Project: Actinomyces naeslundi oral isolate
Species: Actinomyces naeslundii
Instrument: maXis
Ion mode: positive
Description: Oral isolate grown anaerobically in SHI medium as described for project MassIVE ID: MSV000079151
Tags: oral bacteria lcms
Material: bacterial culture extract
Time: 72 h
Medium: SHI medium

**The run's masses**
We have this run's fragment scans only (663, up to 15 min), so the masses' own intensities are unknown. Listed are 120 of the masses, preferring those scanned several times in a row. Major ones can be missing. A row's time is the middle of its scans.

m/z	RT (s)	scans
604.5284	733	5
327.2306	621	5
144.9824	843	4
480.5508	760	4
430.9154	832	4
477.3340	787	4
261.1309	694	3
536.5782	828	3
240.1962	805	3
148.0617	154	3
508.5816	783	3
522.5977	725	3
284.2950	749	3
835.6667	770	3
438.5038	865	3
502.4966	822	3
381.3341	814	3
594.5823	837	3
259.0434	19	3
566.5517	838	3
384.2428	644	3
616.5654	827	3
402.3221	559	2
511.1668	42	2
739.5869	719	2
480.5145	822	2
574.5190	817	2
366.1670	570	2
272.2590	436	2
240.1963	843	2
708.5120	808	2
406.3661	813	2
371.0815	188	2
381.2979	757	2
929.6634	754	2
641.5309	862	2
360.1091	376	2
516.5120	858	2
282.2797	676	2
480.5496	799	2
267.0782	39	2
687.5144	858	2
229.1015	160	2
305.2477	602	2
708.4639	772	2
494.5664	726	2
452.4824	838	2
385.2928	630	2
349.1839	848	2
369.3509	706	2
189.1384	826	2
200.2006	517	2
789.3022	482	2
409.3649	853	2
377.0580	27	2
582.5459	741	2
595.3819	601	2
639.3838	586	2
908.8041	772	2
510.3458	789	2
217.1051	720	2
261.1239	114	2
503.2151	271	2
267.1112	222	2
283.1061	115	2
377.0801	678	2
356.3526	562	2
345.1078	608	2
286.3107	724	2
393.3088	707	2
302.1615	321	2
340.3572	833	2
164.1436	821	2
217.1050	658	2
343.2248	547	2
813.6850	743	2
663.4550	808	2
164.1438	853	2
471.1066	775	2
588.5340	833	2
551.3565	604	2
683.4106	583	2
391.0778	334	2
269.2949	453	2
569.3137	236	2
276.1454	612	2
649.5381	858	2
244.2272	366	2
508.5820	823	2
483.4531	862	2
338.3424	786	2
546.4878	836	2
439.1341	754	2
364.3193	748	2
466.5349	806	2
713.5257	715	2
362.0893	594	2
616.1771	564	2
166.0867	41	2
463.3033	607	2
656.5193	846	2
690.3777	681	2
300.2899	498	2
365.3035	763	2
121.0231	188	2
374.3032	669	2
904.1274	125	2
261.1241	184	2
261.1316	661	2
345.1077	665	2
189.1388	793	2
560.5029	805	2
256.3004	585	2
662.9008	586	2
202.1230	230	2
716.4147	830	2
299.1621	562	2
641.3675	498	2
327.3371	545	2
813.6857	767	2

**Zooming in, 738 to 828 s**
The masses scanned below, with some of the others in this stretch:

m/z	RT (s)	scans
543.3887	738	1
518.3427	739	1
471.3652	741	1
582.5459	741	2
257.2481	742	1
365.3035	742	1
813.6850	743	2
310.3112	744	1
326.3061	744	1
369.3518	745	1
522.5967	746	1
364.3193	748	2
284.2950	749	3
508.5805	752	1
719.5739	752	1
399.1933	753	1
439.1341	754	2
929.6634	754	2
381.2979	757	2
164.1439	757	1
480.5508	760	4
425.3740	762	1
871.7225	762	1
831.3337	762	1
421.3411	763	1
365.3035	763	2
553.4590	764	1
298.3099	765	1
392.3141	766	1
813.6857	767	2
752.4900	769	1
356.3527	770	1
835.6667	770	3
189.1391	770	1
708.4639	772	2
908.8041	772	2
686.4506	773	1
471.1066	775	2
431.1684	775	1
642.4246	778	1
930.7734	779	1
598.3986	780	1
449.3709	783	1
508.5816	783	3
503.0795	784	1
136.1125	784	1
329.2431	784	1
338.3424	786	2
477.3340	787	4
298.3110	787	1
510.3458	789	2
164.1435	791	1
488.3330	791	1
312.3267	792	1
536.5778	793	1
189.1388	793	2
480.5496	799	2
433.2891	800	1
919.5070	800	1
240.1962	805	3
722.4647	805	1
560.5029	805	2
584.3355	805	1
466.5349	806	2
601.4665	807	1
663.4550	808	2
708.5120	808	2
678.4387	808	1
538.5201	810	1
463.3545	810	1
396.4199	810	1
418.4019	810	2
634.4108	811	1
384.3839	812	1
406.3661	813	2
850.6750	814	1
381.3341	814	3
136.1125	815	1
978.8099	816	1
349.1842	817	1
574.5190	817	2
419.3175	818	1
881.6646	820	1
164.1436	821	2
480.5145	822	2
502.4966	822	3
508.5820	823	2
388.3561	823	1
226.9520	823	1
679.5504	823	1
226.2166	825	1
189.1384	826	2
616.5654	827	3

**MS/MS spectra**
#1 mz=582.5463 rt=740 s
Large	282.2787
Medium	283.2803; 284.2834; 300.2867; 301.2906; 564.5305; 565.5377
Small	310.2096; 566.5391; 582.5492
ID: C36H72NO4+; most likely C36H71NO4 as [M+H]+. No structure assigned. Estimated probability 0.93.
Peaks: 582.5492: C36H72NO4+ precursor | 564.5305: C36H70NO3+ | 282.2787: C18H36NO+

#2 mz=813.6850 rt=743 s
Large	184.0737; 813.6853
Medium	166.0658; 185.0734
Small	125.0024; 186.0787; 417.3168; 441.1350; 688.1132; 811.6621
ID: Composition C47H94N2O6P+; not identified further.

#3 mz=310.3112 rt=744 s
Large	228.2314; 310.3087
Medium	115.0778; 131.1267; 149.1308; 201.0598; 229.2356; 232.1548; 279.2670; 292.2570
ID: Tentative composition C20H40NO+.

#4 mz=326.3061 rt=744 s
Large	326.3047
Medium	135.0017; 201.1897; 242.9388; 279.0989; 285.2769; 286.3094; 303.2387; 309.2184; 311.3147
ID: Tentative composition C20H40NO2+.

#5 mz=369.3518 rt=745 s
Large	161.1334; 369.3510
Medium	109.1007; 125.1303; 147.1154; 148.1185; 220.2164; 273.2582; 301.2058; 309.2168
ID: Tentative composition C27H45+. This scan alone may not settle the call. Much of the strong signal is not assigned to this ion.

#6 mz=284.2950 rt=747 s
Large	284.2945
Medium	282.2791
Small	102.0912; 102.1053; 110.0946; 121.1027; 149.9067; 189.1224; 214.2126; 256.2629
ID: Tentative composition C18H38NO+.

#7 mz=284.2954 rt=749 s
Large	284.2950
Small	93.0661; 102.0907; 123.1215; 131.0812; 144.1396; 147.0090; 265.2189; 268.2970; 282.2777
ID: Tentative composition C18H38NO+.

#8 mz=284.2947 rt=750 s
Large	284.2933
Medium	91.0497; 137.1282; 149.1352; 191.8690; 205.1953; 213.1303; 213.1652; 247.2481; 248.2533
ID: Tentative composition C18H38NO+.

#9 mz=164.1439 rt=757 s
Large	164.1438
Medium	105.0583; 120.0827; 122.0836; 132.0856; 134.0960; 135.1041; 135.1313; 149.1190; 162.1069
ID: Tentative composition C11H18N+. This scan alone may not settle the call.

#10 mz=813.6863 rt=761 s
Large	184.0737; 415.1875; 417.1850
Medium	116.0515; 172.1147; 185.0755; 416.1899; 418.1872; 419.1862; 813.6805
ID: Composition C47H94N2O6P+; not identified further.

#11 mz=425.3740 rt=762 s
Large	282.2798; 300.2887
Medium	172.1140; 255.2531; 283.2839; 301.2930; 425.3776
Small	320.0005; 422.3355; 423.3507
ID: C25H49N2O3+; most likely C25H48N2O3 as [M+H]+. No structure assigned.

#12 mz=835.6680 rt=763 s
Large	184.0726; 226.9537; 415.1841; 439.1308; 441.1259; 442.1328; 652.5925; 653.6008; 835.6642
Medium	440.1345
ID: Tentative composition C47H93N2NaO6P+. This ion alone may not settle the call.

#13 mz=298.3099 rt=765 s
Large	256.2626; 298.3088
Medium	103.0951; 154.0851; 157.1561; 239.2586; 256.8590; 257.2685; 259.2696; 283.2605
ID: Tentative composition C19H40NO+. Estimated probability 0.84.
Peaks: 298.3088: C19H40NO+ precursor | 256.2626: C16H34NO+
Candidates for C19H39NO [M+H]+, with the chance of each: Hexadecanoic acid propylamide, CCCCCCCCCCCCCCCC(=O)NCCC, p=0.14 | Palmitoylisopropylamide, CCCCCCCCCCCCCCCC(=O)NC(C)C, p=0.03 | not listed, p=0.83

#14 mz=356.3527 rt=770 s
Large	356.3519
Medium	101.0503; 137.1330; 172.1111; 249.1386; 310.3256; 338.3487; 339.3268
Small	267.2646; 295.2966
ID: Composition C22H46NO2+; not identified further.

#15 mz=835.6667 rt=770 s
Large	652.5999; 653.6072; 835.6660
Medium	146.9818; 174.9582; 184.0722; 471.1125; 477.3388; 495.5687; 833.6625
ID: Tentative composition C47H93N2NaO6P+. This ion alone may not settle the call.

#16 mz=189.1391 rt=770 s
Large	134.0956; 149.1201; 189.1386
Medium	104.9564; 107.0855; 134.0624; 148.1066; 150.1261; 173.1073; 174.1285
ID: Tentative composition C12H17N2+. Estimated probability 0.64.
Peaks: 189.1386: C12H17N2+ precursor | 173.1073: C11H13N2+ | 149.1201: C10H15N+• | 134.0956: C9H12N+ | 107.0855: C8H11+

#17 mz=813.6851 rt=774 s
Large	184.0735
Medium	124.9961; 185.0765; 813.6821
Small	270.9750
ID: C47H94N2O6P+; most likely C47H93N2O6P as [M+H]+. No structure assigned. Estimated probability 0.87. Likely class: Sphingolipids.
Peaks: 813.6821: C47H94N2O6P+ precursor | 184.0735: C5H15NO4P+

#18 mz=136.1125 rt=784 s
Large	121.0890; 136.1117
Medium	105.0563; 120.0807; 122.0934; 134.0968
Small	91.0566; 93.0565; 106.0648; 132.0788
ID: Composition C9H14N+; not identified further. Estimated probability 1.00. Likely class: Pyridines and derivatives.
Peaks: 136.1117: C9H14N+ precursor | 121.0890: C8H11N+• | 120.0807: C8H10N+ | 106.0648: C7H8N+

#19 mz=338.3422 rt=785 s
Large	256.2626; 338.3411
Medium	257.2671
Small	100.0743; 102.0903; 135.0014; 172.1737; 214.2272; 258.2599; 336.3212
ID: Tentatively N-cyclohexylhexadecanamide, CCCCCCCCCCCCCCCC(=O)NC1CCCCC1 or a related isomer (C22H43NO, [M+H]+). Estimated probability 0.68.
Peaks: 338.3411: C22H44NO+ precursor | 256.2626: C16H34NO+ | 102.0903: C5H12NO+

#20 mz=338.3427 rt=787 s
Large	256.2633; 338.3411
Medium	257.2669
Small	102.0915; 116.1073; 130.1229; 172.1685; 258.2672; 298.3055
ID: Likely N-cyclohexylhexadecanamide, CCCCCCCCCCCCCCCC(=O)NC1CCCCC1 or a close isomer (C22H43NO, [M+H]+). Estimated probability 0.72.
Peaks: 338.3411: C22H44NO+ precursor | 256.2633: C16H34NO+

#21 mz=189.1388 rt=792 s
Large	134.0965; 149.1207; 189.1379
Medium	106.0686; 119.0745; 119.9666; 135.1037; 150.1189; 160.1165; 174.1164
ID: Composition C12H17N2+; not identified further.

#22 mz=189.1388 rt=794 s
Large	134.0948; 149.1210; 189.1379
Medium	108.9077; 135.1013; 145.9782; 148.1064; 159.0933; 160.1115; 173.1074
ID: Composition C12H17N2+; not identified further. This scan alone may not settle the call.

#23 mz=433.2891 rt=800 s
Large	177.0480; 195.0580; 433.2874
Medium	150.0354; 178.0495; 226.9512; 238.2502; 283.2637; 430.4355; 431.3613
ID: Tentative composition C25H41N2O2S+. This scan alone may not settle the call.

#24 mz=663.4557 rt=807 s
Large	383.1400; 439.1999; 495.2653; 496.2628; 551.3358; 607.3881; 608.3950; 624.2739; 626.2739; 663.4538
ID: Composition C42H64O4P+; not identified further. Much of the strong signal is not assigned to this ion.

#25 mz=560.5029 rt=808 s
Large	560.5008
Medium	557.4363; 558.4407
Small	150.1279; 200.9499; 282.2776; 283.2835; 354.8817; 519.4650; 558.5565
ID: Composition C34H67NNaO3+; not identified further. This ion alone may not settle the call.

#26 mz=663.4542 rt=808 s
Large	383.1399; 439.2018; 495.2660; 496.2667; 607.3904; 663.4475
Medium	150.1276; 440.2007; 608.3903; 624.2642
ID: C42H64O4P+; most likely C42H63O4P as [M+H]+. No structure assigned. Estimated probability 0.73.
Peaks: 663.4475: C42H64O4P+ precursor | 607.3904: C38H56O4P+ | 495.2660: C30H40O4P+ | 439.2018: C26H32O4P+ | 383.1399: C22H24O4P+
Candidates for C42H63O4P [M+H]+, with the chance of each: Tris(2,4-di-tert-butylphenyl)phosphate, CC(C)(C)c1ccc(OP(=O)(Oc2ccc(C(C)(C)C)cc2C(C)(C)C)Oc2ccc(C(C)(C)C)cc2C(C)(C)C)c(C(C)(C)C)c1, p=0.21 | not listed, p=0.79

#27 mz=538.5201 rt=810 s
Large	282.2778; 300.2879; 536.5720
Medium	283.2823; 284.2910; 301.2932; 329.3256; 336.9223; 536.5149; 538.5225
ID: Tentatively the lipid Cer 34:1;O2 (C34H67NO3, [M+H]+). Estimated probability 0.55.
Peaks: 538.5225: C34H68NO3+ precursor | 300.2879: C18H38NO2+ | 282.2778: C18H36NO+

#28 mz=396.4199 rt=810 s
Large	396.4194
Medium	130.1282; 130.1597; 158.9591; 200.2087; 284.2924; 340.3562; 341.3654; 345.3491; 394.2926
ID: Tentative composition C26H54NO+.

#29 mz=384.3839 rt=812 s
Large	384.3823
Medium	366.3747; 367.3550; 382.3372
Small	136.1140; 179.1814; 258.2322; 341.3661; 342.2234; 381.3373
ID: Composition C24H50NO2+; not identified further.

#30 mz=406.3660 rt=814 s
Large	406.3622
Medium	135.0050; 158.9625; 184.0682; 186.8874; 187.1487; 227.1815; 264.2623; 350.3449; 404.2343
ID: Tentative composition C24H49NNaO2+. This ion alone may not settle the call.

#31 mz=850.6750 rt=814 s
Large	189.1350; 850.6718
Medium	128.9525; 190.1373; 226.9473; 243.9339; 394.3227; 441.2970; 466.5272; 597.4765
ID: Tentative composition C48H93NNaO9+. This ion alone may not settle the call.

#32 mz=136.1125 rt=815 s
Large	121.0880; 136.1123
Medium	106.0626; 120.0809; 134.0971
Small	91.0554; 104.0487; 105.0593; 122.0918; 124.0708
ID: Composition C9H14N+; not identified further. Estimated probability 1.00. Likely class: Pyridines and derivatives.
Peaks: 136.1123: C9H14N+ precursor | 121.0880: C8H11N+• | 120.0809: C8H10N+

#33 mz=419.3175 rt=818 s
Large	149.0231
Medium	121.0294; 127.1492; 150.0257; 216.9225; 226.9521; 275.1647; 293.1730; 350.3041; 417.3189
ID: C26H43O4+; most likely C26H42O4 as [M+H]+. No structure assigned. Estimated probability 0.73. Likely class: Benzene and substituted derivatives.
Peaks: 293.1730: C17H25O4+ | 149.0231: C8H5O3+
Candidates for C26H42O4 [M+H]+, with the chance of each: Octyl decyl phthalate, CCCCCCCCCCOC(=O)c1ccccc1C(=O)OCCCCCCCC, p=0.04 | 2-O-dodecyl 1-O-hexyl benzene-1,2-dicarboxylate, CCCCCCCCCCCCOC(=O)c1ccccc1C(=O)OCCCCCC, p=0.04 | 2-octadecoxycarbonylbenzoic acid, CCCCCCCCCCCCCCCCCCOC(=O)c1ccccc1C(=O)O, p=0.04 | not listed, p=0.88

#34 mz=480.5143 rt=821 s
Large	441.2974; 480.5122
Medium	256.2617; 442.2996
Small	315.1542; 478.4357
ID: Tentative composition C32H66NO+. Much of the strong signal is not assigned to this ion.

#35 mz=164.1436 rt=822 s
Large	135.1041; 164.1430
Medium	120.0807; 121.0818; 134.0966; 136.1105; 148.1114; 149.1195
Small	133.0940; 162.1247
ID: C11H18N+; most likely C11H17N as [M+H]+. No structure assigned. Estimated probability 0.94.
Peaks: 164.1430: C11H18N+ precursor | 149.1195: C10H15N+• | 148.1114: C10H14N+ | 135.1041: C9H13N+• | 134.0966: C9H12N+ | 120.0807: C8H10N+

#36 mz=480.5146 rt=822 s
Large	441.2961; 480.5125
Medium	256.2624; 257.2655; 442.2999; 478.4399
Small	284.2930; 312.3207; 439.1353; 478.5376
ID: Tentative composition C32H66NO+.

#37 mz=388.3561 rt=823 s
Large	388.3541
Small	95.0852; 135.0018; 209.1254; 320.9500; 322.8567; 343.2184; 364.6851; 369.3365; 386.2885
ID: Composition C24H47NNaO+; not identified further. This ion alone may not settle the call.

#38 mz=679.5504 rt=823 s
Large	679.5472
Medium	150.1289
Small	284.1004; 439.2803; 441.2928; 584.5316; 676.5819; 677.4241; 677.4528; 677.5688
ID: Tentative composition C39H76NaO7+. This ion alone may not settle the call.

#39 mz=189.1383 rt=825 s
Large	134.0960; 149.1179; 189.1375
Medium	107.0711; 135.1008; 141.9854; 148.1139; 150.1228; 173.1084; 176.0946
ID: Tentative composition C12H17N2+. This scan alone may not settle the call.

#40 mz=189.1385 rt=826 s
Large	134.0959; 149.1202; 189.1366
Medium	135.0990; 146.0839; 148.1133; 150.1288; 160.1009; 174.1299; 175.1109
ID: C12H17N2+; most likely C12H16N2 as [M+H]+. No structure assigned.

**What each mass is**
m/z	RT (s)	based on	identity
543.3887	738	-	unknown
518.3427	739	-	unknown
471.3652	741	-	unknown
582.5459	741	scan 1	probably C36H71NO4 [M+H]+
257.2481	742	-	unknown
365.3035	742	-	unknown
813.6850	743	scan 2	probably C47H94N2O6P+
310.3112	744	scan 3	tentatively C20H40NO+
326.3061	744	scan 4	tentatively C20H40NO2+
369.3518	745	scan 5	tentatively C27H45+ (the spectrum may be mixed)
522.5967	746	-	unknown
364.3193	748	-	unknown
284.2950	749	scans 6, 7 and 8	tentatively C18H38NO+
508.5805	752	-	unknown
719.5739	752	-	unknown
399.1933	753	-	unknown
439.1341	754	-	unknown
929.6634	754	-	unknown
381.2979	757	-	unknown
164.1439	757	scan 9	tentatively C11H18N+
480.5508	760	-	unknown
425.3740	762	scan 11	probably C25H48N2O3 [M+H]+
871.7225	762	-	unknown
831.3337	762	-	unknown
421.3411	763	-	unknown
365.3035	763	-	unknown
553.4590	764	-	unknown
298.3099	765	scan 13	tentatively C19H40NO+
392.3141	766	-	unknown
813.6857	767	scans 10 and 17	probably C47H93N2O6P [M+H]+
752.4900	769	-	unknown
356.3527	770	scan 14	probably C22H46NO2+
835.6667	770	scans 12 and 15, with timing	probably [M+Na]+ of the molecule that gives 813.6857 (C47H93N2O6P)
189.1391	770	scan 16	tentatively C12H17N2+
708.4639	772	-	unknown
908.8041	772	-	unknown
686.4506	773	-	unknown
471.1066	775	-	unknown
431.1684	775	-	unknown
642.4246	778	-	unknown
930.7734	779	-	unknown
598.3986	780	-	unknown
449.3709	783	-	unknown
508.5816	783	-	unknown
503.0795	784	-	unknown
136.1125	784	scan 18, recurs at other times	C9H14N+ (perhaps background, or a peak's tail)
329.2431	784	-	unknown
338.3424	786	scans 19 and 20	likely N-cyclohexylhexadecanamide or an isomer, C22H43NO [M+H]+, usually a lab contaminant
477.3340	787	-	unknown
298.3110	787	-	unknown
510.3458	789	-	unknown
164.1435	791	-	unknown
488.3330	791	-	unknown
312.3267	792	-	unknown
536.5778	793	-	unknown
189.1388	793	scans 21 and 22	probably C12H17N2+
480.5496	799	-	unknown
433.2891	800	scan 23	tentatively C25H41N2O2S+
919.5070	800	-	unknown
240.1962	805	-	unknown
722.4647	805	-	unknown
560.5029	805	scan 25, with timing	probably [M+Na]+ of the molecule that gives 538.5201 (tentatively Cer 34:1;O2)
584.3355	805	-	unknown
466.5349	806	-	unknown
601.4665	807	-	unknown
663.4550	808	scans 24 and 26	probably C42H63O4P [M+H]+
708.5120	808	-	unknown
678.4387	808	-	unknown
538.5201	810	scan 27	tentatively Cer 34:1;O2, C34H67NO3 [M+H]+
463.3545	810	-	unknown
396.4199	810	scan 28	tentatively C26H54NO+
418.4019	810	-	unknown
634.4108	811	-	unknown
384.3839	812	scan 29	probably C24H50NO2+
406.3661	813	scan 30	tentatively C24H49NNaO2+
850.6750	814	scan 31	tentatively C48H93NNaO9+
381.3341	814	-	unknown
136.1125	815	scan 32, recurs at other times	C9H14N+ (perhaps background, or a peak's tail)
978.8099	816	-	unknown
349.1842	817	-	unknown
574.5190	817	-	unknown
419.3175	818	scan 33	probably C26H42O4 [M+H]+
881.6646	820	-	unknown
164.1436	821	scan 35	probably C11H17N [M+H]+
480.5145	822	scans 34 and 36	tentatively C32H66NO+ (the spectrum may be mixed)
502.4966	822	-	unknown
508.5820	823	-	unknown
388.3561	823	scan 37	probably C24H47NNaO+
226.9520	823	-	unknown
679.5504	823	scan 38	tentatively C39H76NaO7+
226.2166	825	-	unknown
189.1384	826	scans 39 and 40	probably C12H16N2 [M+H]+
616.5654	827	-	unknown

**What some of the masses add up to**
- At 767 s, 2 masses probably come from one molecule, C47H93N2O6P: 813.6857 [M+H]+ and 835.6667 [M+Na]+.
- At 810 s, 2 masses probably come from one molecule, tentatively Cer 34:1;O2 (C34H67NO3): 538.5201 [M+H]+ and 560.5029 [M+Na]+.